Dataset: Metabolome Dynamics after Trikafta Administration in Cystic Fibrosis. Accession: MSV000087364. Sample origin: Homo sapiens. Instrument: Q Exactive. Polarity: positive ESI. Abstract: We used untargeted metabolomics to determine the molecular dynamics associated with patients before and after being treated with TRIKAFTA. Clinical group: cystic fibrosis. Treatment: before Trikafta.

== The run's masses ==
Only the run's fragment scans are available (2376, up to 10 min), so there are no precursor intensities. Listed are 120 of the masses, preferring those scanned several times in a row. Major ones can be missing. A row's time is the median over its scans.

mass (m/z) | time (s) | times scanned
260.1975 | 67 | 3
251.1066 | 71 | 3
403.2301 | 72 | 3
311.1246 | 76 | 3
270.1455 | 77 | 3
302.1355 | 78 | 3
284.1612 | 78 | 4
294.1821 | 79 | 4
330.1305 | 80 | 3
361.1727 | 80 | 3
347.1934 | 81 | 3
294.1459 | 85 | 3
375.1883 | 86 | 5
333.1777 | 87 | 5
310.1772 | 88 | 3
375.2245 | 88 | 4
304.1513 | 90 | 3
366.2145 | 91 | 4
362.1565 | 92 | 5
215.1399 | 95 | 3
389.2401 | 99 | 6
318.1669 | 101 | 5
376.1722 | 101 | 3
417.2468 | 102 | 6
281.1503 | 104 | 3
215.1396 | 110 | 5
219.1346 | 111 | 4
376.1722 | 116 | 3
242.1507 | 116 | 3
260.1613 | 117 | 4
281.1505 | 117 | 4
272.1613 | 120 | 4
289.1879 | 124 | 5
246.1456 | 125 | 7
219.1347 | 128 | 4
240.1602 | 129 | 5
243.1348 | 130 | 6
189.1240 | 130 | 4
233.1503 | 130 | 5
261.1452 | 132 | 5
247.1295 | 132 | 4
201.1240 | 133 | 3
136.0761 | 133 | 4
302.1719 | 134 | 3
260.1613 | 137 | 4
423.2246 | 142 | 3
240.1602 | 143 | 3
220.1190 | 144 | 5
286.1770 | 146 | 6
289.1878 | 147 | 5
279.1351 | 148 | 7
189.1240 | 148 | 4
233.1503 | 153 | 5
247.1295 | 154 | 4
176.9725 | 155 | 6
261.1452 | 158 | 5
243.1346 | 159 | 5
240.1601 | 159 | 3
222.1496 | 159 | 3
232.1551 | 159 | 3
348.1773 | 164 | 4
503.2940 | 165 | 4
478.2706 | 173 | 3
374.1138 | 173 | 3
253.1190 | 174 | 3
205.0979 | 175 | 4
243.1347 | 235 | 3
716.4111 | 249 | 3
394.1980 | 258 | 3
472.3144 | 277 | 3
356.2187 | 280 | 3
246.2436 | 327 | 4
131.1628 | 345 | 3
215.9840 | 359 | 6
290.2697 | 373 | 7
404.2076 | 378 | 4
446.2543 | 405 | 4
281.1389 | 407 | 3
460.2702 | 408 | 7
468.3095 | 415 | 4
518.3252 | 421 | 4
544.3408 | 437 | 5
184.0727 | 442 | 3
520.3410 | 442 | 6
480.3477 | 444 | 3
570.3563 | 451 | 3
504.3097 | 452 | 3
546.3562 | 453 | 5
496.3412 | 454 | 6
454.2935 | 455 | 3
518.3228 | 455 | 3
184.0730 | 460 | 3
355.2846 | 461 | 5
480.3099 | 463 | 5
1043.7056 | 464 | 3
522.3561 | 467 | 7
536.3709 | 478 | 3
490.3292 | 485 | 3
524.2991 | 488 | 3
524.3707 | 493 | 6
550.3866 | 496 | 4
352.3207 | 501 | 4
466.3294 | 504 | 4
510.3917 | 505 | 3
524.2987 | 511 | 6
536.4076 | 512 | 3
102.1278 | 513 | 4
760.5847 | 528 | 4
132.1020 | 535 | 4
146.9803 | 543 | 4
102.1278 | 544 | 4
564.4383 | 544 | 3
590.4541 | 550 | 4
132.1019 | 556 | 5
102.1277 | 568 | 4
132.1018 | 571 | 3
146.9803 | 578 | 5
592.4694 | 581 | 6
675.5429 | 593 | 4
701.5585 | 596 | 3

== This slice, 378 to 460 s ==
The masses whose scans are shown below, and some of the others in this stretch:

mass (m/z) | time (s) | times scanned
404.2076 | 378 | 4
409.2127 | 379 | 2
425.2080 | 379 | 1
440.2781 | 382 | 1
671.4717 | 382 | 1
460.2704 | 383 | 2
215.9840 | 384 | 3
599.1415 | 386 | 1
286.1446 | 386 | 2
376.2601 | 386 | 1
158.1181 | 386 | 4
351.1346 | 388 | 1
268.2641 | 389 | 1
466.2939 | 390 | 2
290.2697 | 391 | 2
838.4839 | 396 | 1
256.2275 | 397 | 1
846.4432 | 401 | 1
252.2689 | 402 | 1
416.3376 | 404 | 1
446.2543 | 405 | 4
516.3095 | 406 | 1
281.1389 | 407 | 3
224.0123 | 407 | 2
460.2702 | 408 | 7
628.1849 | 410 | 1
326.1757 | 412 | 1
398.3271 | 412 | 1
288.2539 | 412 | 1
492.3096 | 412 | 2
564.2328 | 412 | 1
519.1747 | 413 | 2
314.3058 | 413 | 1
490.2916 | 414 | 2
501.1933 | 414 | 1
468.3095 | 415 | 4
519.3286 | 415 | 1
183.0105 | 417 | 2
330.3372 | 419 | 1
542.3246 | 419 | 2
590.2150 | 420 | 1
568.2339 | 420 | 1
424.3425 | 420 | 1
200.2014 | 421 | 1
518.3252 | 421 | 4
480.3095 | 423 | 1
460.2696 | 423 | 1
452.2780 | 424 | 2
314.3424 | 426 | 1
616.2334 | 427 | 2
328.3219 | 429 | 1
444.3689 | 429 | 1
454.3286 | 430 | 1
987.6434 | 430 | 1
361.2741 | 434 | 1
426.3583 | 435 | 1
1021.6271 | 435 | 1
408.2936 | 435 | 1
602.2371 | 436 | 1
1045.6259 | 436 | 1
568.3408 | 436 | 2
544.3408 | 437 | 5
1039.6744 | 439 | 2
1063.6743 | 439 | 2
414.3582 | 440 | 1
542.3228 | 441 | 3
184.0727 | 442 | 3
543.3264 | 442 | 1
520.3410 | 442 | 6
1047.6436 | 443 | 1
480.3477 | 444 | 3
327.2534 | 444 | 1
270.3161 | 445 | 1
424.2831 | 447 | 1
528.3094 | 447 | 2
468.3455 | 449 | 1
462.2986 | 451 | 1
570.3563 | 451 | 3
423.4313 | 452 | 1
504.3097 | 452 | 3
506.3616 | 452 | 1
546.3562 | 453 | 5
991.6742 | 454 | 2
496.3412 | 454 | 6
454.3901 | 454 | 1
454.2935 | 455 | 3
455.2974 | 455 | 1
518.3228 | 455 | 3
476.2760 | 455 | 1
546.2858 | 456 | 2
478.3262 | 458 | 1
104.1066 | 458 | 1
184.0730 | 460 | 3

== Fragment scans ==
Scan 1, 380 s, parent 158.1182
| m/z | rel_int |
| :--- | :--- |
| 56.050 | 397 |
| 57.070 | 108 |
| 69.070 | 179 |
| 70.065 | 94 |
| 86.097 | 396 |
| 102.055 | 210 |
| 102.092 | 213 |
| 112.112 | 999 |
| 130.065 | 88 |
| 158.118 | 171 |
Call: C8H16NO2+; most likely C8H15NO2 as [M+H]+. No structure assigned.
Peak assignments: 56.050: C3H6N+ | 57.070: C4H9+ | 69.070: C5H9+ (C3H7NO2 lost) | 70.065: C4H8N+ (C4H8O2 lost) | 86.097: C5H12N+ (C3H4O2 lost) | 102.055: C4H8NO2+ (C4H8 lost) | 102.092: C5H12NO+ (C3H4O lost) | 112.112: C7H14N+ (CH2O2 lost) | 158.118: precursor

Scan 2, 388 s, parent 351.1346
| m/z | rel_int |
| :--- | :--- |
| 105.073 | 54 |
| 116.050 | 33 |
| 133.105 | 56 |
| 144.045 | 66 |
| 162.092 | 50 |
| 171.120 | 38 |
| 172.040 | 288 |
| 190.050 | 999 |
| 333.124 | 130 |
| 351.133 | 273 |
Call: C20H19N2O4+; most likely C20H18N2O4 as [M+H]+. No structure assigned.
Peak assignments: 144.045: C9H6NO+ | 162.092: C10H12NO+ | 172.040: C10H6NO2+ | 190.050: C10H8NO3+ | 333.124: C20H17N2O3+ (H2O lost) | 351.133: precursor
Structure candidates for C20H18N2O4 [M+H]+, most likely first: CC(C)c1ccc(NC(=O)n2cc(C(=O)O)c(=O)c3ccccc32)cc1 5% | O=C(O)CCCc1ccc(NC(=O)c2c[nH]c3ccccc3c2=O)cc1 (in silico) 5% | something else 90%

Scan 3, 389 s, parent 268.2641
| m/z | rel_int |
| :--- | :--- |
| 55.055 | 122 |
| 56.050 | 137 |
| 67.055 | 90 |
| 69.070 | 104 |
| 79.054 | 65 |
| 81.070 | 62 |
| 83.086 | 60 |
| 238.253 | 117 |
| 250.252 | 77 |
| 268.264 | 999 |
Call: Composition C17H34NO+; not identified further.
Peak assignments: 55.055: C4H7+ | 56.050: C3H6N+ | 67.055: C5H7+ | 69.070: C5H9+ | 79.054: C6H7+ | 81.070: C6H9+ | 83.086: C6H11+ | 238.253: C16H32N+ (CH2O lost) | 250.252: C17H32N+ (H2O lost) | 268.264: precursor

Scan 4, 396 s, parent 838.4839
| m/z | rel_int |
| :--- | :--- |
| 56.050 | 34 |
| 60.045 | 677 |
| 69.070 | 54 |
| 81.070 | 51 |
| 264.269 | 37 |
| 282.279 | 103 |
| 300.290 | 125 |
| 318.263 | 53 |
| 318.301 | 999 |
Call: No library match. No confident formula. Small ions: 81.070 C6H9+, 69.070 C5H9+, 60.045 C2H6NO+.

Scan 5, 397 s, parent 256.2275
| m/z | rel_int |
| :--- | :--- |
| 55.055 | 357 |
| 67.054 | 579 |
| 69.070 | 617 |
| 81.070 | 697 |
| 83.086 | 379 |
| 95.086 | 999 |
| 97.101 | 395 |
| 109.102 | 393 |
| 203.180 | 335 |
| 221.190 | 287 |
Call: Composition C15H30NO2+; not identified further.
Peak assignments: 55.055: C4H7+ | 67.054: C5H7+ | 69.070: C5H9+ | 81.070: C6H9+ | 83.086: C6H11+ | 95.086: C7H11+ | 97.101: C7H13+ | 109.102: C8H13+ | 203.180: C15H23+ (2 H2O + NH3 lost) | 221.190: C15H25O+ (H2O + NH3 lost)

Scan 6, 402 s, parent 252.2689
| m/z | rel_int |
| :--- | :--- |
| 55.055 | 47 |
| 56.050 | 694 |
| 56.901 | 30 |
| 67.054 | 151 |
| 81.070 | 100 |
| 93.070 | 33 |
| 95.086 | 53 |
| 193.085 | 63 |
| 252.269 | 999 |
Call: Composition C17H34N+; not identified further.
Peak assignments: 55.055: C4H7+ | 56.050: C3H6N+ | 67.054: C5H7+ | 81.070: C6H9+ | 93.070: C7H9+ | 95.086: C7H11+ | 252.269: precursor

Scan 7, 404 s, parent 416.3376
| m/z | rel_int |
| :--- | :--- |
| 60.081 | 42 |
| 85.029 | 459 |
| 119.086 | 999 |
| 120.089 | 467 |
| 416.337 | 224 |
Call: Level 3: CAR 16:0;O | C23H45NO5 | [M+H]+.
Peak assignments: 60.081: C3H10N+ | 85.029: C4H5O2+ | 119.086: C9H11+ | 416.337: precursor

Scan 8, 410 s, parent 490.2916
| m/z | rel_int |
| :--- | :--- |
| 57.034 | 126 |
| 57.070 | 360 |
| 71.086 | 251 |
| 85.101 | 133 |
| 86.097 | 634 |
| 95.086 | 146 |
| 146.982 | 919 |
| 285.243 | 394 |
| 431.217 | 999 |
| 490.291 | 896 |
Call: Tentatively the lipid LPC 14:0 (C22H46NO7P, [M+Na]+).
Peak assignments: 57.034: C3H5O+ | 57.070: C4H9+ | 71.086: C5H11+ | 85.101: C6H13+ | 86.097: C5H12N+ | 95.086: C7H11+ | 146.982: C2H5NaO4P+ | 285.243: C17H33O3+ | 431.217: C19H37NaO7P+ (C3H9N lost) | 490.291: precursor

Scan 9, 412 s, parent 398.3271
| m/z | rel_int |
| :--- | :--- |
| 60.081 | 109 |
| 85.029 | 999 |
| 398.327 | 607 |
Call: Composition C23H44NO4+; not identified further. Likely class: Fatty Acyls.
Peak assignments: 60.081: C3H10N+ | 85.029: C4H5O2+ | 398.327: precursor

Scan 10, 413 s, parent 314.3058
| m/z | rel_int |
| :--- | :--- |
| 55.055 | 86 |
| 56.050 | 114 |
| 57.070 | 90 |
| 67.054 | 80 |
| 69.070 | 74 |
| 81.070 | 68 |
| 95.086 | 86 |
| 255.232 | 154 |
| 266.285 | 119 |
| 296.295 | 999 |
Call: Likely the lipid SPB 19:1;O2 (C19H39NO2, [M+H]+).
Peak assignments: 55.055: C4H7+ | 56.050: C3H6N+ | 57.070: C4H9+ | 67.054: C5H7+ | 69.070: C5H9+ | 81.070: C6H9+ | 95.086: C7H11+ | 255.232: C16H31O2+ (C3H9N lost) | 266.285: C18H36N+ (CH4O2 lost) | 296.295: C19H38NO+ (H2O lost)

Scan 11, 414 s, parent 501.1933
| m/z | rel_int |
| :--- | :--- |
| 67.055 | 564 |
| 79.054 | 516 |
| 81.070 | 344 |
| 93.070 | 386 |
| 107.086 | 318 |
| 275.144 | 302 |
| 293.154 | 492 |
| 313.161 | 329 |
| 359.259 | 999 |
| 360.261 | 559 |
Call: Composition C25H32F3O5S+; not identified further.
Peak assignments: 67.055: C5H7+ | 79.054: C6H7+ | 81.070: C6H9+ | 93.070: C7H9+ | 107.086: C8H11+

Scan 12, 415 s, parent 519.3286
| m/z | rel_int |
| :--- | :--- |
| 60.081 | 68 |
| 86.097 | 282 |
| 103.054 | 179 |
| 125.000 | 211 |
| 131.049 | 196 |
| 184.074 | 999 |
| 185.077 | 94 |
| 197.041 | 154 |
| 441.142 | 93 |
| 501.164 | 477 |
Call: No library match. No confident formula. Small ions: 103.054 C8H7+, 86.097 C5H12N+, 60.081 C3H10N+.

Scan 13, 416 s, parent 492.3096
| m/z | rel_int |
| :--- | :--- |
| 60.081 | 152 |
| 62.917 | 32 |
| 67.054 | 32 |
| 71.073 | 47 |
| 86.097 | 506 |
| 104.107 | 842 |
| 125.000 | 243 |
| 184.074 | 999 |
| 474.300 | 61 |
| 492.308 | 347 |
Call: Level 3: LPC 16:2 | C24H46NO7P | [M+H]+.
Peak assignments: 60.081: C3H10N+ | 86.097: C5H12N+ | 104.107: C5H14NO+ | 125.000: C2H6O4P+ | 184.074: C5H15NO4P+ | 474.300: C24H45NO6P+ (H2O lost) | 492.308: precursor

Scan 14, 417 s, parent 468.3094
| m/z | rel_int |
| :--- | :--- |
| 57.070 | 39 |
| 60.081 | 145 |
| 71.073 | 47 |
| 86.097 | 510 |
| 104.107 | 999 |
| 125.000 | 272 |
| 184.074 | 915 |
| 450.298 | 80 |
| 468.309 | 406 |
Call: Elutes with scan 8, and together they fit one molecule, C22H46NO7P, as [M+Na]+ there and [M+H]+ here. [M+H]+ of LPC 14:0, C22H46NO7P (rule-based lipid annotation).
Peak assignments: 60.081: C3H10N+ | 86.097: C5H12N+ | 104.107: C5H14NO+ | 125.000: C2H6O4P+ | 184.074: C5H15NO4P+ | 450.298: C22H45NO6P+ (H2O lost) | 468.309: precursor

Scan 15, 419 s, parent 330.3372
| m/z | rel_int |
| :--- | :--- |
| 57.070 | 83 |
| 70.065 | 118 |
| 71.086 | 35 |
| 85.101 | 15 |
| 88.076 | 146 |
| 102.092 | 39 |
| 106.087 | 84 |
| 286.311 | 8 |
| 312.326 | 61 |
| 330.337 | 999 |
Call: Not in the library, but it fragments like Lauryldiethanolamine (CCCCCCCCCCCCN(CCO)CCO) offset by +56.0626 = +C4H8. That gives C20H43NO2 ([M+H]+). Most simply C4H8 more (longer chain), position undetermined.
Peak assignments: 57.070: C4H9+ | 70.065: C4H8N+ | 71.086: C5H11+ | 85.101: C6H13+ | 88.076: C4H10NO+ | 102.092: C5H12NO+ | 106.087: C4H12NO2+ | 286.311: C18H40NO+ (C2H4O lost) | 312.326: C20H42NO+ (H2O lost) | 330.337: precursor

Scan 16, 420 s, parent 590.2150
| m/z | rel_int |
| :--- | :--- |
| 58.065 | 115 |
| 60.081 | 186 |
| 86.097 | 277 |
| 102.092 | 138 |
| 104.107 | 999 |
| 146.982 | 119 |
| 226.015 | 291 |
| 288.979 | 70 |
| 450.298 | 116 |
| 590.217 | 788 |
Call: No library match. No confident formula. Small ions: 104.107 C5H14NO+, 102.092 C5H12NO+, 86.097 C5H12N+, 60.081 C3H10N+, 58.065 C3H8N+. Commonly read as 104.107 (choline), 86.097 (leucine or isoleucine immonium), though other structures fit.

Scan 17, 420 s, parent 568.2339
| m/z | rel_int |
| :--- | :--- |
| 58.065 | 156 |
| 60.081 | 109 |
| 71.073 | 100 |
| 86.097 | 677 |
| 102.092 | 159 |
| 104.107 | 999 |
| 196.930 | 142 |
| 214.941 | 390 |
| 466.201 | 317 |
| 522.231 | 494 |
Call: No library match. No confident formula. Small ions: 104.107 C5H14NO+, 86.097 C5H12N+, 60.081 C3H10N+, 58.065 C3H8N+. Commonly read as 104.107 (choline), though other structures fit.

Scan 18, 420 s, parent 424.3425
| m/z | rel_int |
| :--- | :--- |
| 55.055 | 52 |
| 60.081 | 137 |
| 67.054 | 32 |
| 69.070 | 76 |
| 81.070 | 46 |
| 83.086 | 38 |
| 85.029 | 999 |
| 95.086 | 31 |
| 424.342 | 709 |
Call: Composition C25H46NO4+; not identified further. Likely class: Fatty Acyls.
Peak assignments: 55.055: C4H7+ | 60.081: C3H10N+ | 69.070: C5H9+ | 81.070: C6H9+ | 85.029: C4H5O2+ | 424.342: precursor

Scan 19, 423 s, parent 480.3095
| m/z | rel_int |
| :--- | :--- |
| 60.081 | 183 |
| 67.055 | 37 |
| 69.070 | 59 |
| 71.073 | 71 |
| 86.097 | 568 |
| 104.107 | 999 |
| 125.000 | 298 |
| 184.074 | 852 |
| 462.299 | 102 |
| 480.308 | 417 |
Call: LPC 15:1, C23H46NO7P, [M+H]+; lysophosphatidylcholine by its class-specific fragments.
Peak assignments: 60.081: C3H10N+ | 69.070: C5H9+ | 86.097: C5H12N+ | 104.107: C5H14NO+ | 125.000: C2H6O4P+ | 184.074: C5H15NO4P+ | 462.299: C23H45NO6P+ (H2O lost) | 480.308: precursor

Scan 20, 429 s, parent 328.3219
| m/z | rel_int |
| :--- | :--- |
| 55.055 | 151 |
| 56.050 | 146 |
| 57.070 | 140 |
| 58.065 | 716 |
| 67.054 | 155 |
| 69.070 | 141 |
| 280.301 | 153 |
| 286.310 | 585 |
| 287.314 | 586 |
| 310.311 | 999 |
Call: C20H42NO2+; most likely C20H41NO2 as [M+H]+. No structure assigned.
Peak assignments: 55.055: C4H7+ | 56.050: C3H6N+ | 57.070: C4H9+ | 58.065: C3H8N+ | 67.054: C5H7+ | 69.070: C5H9+ | 280.301: C19H38N+ (CH4O2 lost) | 286.310: C18H40NO+ (C2H2O lost) | 310.311: C20H40NO+ (H2O lost)
Structure candidates for C20H41NO2 [M+H]+, most likely first: N,N-Dimethylsphingosine, CCCCCCCCCCCCCC=CC(O)C(CO)N(C)C 26% | 2-(ethylamino)octadec-4-ene-1,3-diol, CCCCCCCCCCCCCC=CC(O)C(CO)NCC 18% | 3-amino-5-methylnonadec-5-ene-1,4-diol, CCCCCCCCCCCCCC=C(C)C(O)C(N)CCO 5% | 2-(hydroxymethyl)-4-tetradecylpiperidin-3-ol, CCCCCCCCCCCCCCC1CCNC(CO)C1O 4% | something else 47%

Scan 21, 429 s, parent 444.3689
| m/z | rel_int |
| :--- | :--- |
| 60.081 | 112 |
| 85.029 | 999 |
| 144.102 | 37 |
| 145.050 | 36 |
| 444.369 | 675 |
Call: Level 3: CAR 18:0;O | C25H49NO5 | [M+H]+.
Peak assignments: 60.081: C3H10N+ | 85.029: C4H5O2+ | 444.369: precursor

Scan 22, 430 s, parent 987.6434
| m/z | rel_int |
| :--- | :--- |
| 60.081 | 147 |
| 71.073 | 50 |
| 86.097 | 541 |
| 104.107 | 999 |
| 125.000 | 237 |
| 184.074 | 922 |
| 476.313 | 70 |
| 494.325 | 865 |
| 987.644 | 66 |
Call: Best ion formula, uncertain: C48H97N2O14P2+.
Peak assignments: 60.081: C3H10N+ | 86.097: C5H12N+ | 104.107: C5H14NO+ | 125.000: C2H6O4P+ | 184.074: C5H15NO4P+ | 476.313: C24H47NO6P+ | 987.644: precursor

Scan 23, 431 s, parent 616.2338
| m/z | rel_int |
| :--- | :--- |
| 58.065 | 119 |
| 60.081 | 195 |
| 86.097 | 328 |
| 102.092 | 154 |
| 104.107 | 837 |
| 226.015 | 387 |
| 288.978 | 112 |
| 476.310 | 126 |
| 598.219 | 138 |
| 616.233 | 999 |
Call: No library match. No confident formula. Small ions: 104.107 C5H14NO+, 102.092 C5H12NO+, 86.097 C5H12N+, 60.081 C3H10N+, 58.065 C3H8N+. Commonly read as 104.107 (choline), 86.097 (leucine or isoleucine immonium), though other structures fit.

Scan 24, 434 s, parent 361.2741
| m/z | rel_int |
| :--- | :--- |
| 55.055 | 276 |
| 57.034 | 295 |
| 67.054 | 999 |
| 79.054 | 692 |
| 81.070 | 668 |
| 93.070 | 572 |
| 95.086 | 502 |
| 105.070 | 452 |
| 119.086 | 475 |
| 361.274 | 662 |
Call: Composition C23H37O3+; not identified further.
Peak assignments: 55.055: C4H7+ | 57.034: C3H5O+ | 67.054: C5H7+ | 79.054: C6H7+ | 81.070: C6H9+ | 93.070: C7H9+ | 95.086: C7H11+ | 105.070: C8H9+ | 119.086: C9H11+ | 361.274: precursor

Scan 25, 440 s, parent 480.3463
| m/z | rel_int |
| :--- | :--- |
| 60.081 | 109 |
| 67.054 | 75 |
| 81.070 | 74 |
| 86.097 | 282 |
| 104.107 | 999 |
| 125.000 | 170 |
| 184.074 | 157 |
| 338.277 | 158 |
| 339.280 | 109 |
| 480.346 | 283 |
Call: Composition C24H51NO6P+; not identified further.
Peak assignments: 60.081: C3H10N+ | 67.054: C5H7+ | 81.070: C6H9+ | 86.097: C5H12N+ | 104.107: C5H14NO+ | 125.000: C2H6O4P+ | 184.074: C5H15NO4P+ | 480.346: precursor

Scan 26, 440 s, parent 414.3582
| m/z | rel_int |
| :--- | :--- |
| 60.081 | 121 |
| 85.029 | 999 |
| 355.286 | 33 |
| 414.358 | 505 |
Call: Level 3: CAR 17:0 | C24H47NO4 | [M+H]+.
Peak assignments: 60.081: C3H10N+ | 85.029: C4H5O2+ | 414.358: precursor

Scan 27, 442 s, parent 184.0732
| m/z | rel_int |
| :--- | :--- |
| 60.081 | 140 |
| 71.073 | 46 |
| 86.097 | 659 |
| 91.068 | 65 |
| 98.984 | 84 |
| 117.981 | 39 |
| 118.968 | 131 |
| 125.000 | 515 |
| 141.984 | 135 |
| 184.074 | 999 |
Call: Composition C5H15NO4P+; not identified further.
Peak assignments: 60.081: C3H10N+ | 86.097: C5H12N+ (H3PO4 lost) | 98.984: H4O4P+ (C5H11N lost) | 125.000: C2H6O4P+ (C3H9N lost) | 184.074: precursor

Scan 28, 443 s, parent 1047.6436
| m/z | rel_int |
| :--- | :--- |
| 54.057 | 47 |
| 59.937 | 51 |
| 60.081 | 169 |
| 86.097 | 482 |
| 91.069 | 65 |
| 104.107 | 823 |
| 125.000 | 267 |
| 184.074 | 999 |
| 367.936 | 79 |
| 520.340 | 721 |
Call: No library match. No confident formula. Small ions: 104.107 C5H14NO+, 86.097 C5H12N+, 60.081 C3H10N+. Commonly read as 104.107 (choline), though other structures fit.

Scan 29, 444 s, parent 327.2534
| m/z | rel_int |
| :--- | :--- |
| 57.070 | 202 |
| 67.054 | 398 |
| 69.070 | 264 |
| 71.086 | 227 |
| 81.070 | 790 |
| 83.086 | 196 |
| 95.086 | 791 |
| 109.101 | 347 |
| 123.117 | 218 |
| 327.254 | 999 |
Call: C19H35O4+; most likely C19H34O4 as [M+H]+. No structure assigned.
Peak assignments: 57.070: C4H9+ | 67.054: C5H7+ | 69.070: C5H9+ | 71.086: C5H11+ | 81.070: C6H9+ | 83.086: C6H11+ | 95.086: C7H11+ | 109.101: C8H13+ | 123.117: C9H15+ | 327.254: precursor

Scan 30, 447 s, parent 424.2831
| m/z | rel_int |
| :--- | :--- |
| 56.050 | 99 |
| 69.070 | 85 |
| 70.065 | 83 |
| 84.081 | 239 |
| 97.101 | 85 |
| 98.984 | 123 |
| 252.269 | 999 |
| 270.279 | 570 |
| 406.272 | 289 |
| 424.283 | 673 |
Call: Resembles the [M+H]+ spectrum of LPE O-16:1 (m/z 438.2979); the precursor differs by -CH2. Ion C20H43NO6P+, neutral C20H42NO6P. Suggests one CH2 fewer (demethylated form or lower homolog). The formula is firmer than the structure.
Peak assignments: 69.070: C5H9+ | 70.065: C4H8N+ | 84.081: C5H10N+ | 97.101: C7H13+ | 98.984: H4O4P+ | 252.269: C17H34N+ | 270.279: C17H36NO+ | 406.272: C20H41NO5P+ (H2O lost) | 424.283: precursor

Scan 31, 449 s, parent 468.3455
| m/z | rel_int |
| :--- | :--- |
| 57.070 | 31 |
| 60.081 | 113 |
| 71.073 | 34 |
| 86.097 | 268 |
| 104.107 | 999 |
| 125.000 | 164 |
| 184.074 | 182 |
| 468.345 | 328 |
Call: Composition C23H51NO6P+; not identified further. May be an in-source fragment.
Peak assignments: 60.081: C3H10N+ | 86.097: C5H12N+ | 104.107: C5H14NO+ | 125.000: C2H6O4P+ | 184.074: C5H15NO4P+ | 468.345: precursor

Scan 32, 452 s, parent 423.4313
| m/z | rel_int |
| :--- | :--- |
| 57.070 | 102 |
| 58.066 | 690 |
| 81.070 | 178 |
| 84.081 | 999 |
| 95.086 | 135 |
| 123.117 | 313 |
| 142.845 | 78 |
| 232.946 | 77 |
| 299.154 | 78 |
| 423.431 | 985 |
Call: Likely N-(2,2,6,6-tetramethylpiperidin-4-yl)octadecanamide, CCCCCCCCCCCCCCCCCC(=O)NC1CC(C)(C)NC(C)(C)C1 or a close isomer (C27H54N2O, [M+H]+).
Peak assignments: 57.070: C4H9+ | 58.066: C3H8N+ | 81.070: C6H9+ | 84.081: C5H10N+ | 95.086: C7H11+ | 123.117: C9H15+ | 423.431: precursor

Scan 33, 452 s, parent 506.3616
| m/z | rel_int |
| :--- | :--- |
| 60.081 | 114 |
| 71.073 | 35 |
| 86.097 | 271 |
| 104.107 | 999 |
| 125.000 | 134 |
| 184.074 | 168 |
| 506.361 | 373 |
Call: C26H53NO6P+; most likely C26H52NO6P as [M+H]+. No structure assigned.
Peak assignments: 60.081: C3H10N+ | 86.097: C5H12N+ | 104.107: C5H14NO+ | 125.000: C2H6O4P+ | 184.074: C5H15NO4P+ | 506.361: precursor

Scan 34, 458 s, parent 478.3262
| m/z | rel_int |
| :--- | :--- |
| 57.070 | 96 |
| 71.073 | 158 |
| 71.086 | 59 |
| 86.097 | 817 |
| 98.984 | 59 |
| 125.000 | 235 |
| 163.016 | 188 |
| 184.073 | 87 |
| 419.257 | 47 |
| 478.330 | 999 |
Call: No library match. No confident formula. Small ions: 86.097 C5H12N+, 71.086 C5H11+, 57.070 C4H9+.

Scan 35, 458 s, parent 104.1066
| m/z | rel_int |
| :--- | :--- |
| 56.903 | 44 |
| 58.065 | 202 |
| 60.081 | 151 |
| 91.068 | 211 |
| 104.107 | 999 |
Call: Composition C5H14NO+; not identified further. May be an in-source fragment.
Peak assignments: 58.065: C3H8N+ (C2H6O lost) | 60.081: C3H10N+ (C2H4O lost) | 104.107: precursor

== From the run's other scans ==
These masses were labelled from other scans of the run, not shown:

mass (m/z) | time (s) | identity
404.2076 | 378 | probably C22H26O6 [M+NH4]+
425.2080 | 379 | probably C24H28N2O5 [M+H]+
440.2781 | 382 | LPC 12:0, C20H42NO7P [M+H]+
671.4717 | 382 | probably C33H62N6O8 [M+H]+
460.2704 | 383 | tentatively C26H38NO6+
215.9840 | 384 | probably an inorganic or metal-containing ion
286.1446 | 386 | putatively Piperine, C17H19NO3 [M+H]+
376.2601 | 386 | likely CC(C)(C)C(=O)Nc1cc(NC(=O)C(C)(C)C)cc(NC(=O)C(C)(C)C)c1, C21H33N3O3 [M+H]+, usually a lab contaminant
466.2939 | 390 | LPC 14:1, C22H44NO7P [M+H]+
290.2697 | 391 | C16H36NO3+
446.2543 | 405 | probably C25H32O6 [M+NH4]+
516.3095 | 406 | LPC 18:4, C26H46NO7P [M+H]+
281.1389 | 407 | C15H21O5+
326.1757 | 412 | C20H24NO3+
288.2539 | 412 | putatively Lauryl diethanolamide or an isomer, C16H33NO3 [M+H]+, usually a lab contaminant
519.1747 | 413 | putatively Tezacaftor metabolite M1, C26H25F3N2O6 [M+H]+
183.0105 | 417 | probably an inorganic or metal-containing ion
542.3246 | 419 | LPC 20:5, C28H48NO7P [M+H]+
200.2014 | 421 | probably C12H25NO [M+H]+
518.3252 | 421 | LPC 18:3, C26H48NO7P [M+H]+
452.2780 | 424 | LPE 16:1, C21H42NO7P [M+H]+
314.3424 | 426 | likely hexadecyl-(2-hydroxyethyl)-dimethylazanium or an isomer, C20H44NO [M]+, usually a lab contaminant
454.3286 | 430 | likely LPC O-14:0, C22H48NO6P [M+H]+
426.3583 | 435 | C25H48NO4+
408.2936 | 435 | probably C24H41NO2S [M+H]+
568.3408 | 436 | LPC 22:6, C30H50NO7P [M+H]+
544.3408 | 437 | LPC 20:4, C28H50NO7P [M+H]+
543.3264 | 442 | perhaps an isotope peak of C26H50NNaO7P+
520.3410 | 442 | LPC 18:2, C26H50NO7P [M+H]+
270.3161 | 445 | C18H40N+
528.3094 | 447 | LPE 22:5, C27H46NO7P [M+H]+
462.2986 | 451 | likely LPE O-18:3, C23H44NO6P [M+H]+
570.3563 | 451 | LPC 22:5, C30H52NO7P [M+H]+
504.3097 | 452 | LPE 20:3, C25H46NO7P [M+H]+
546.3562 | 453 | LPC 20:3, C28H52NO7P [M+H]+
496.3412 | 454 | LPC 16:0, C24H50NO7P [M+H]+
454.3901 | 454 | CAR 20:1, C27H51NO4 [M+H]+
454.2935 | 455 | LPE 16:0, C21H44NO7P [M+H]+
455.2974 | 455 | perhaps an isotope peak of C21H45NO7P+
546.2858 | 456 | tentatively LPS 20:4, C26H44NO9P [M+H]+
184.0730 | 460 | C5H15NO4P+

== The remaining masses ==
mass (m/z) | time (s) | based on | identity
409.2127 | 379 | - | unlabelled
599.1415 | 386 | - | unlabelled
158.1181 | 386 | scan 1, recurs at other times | probably C8H15NO2 [M+H]+ (perhaps background, or a peak's tail)
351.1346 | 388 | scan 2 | probably C20H18N2O4 [M+H]+
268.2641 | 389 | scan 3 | C17H34NO+
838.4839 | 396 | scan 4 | unlabelled
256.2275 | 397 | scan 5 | C15H30NO2+
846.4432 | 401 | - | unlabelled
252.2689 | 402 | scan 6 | C17H34N+
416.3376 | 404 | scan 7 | CAR 16:0;O, C23H45NO5 [M+H]+
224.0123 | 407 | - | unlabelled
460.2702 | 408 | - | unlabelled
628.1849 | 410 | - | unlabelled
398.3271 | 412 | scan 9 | C23H44NO4+
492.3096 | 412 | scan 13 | LPC 16:2, C24H46NO7P [M+H]+
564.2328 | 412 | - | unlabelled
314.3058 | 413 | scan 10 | likely SPB 19:1;O2, C19H39NO2 [M+H]+
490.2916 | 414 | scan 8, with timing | probably [M+Na]+ of the molecule that gives 468.3095 (LPC 14:0)
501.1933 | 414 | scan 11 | C25H32F3O5S+
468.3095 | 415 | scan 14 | LPC 14:0, C22H46NO7P [M+H]+
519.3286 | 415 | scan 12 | unlabelled
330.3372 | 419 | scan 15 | probably C20H43NO2 [M+H]+
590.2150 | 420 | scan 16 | unlabelled
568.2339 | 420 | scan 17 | unlabelled
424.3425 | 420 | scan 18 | C25H46NO4+
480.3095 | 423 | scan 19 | LPC 15:1, C23H46NO7P [M+H]+
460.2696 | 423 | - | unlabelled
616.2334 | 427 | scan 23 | unlabelled
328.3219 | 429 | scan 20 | probably C20H41NO2 [M+H]+
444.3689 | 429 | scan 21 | CAR 18:0;O, C25H49NO5 [M+H]+
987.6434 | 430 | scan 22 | tentatively C48H97N2O14P2+
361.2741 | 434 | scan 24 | C23H37O3+
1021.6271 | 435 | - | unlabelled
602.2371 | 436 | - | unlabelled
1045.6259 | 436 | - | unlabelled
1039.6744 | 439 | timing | probably [2M+H]+ of the molecule that gives 520.3410 (LPC 18:2)
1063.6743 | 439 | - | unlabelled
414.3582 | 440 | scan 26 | CAR 17:0, C24H47NO4 [M+H]+
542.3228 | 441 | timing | probably [M+Na]+ of the molecule that gives 520.3410 (LPC 18:2)
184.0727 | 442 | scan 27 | C5H15NO4P+
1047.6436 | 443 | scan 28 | unlabelled
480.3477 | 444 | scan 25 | C24H51NO6P+
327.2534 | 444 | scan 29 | probably C19H34O4 [M+H]+
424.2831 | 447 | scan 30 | probably C20H42NO6P [M+H]+
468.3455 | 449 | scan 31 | C23H51NO6P+
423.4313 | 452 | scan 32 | likely N-(2,2,6,6-tetramethylpiperidin-4-yl)octadecanamide or an isomer, C27H54N2O [M+H]+, usually a lab contaminant
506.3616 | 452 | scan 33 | probably C26H52NO6P [M+H]+
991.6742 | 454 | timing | probably [2M+H]+ of the molecule that gives 496.3412 (LPC 16:0)
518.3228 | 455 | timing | probably [M+Na]+ of the molecule that gives 496.3412 (LPC 16:0)
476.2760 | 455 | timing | probably [M+Na]+ of the molecule that gives 454.2935 (LPE 16:0)
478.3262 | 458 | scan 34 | unlabelled
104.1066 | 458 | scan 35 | C5H14NO+

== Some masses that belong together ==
- At 415 s, 2 masses probably come from one molecule, LPC 14:0 (C22H46NO7P): 468.3095 [M+H]+ and 490.2916 [M+Na]+.
- At 442 s, 3 masses probably come from one molecule, LPC 18:2 (C26H50NO7P): 520.3410 [M+H]+, 542.3228 [M+Na]+ and 1039.6744 [2M+H]+.
- At 454 s, 3 masses probably come from one molecule, LPC 16:0 (C24H50NO7P): 496.3412 [M+H]+, 518.3228 [M+Na]+ and 991.6742 [2M+H]+.
- At 455 s, 2 masses probably come from one molecule, LPE 16:0 (C21H44NO7P): 454.2935 [M+H]+ and 476.2760 [M+Na]+.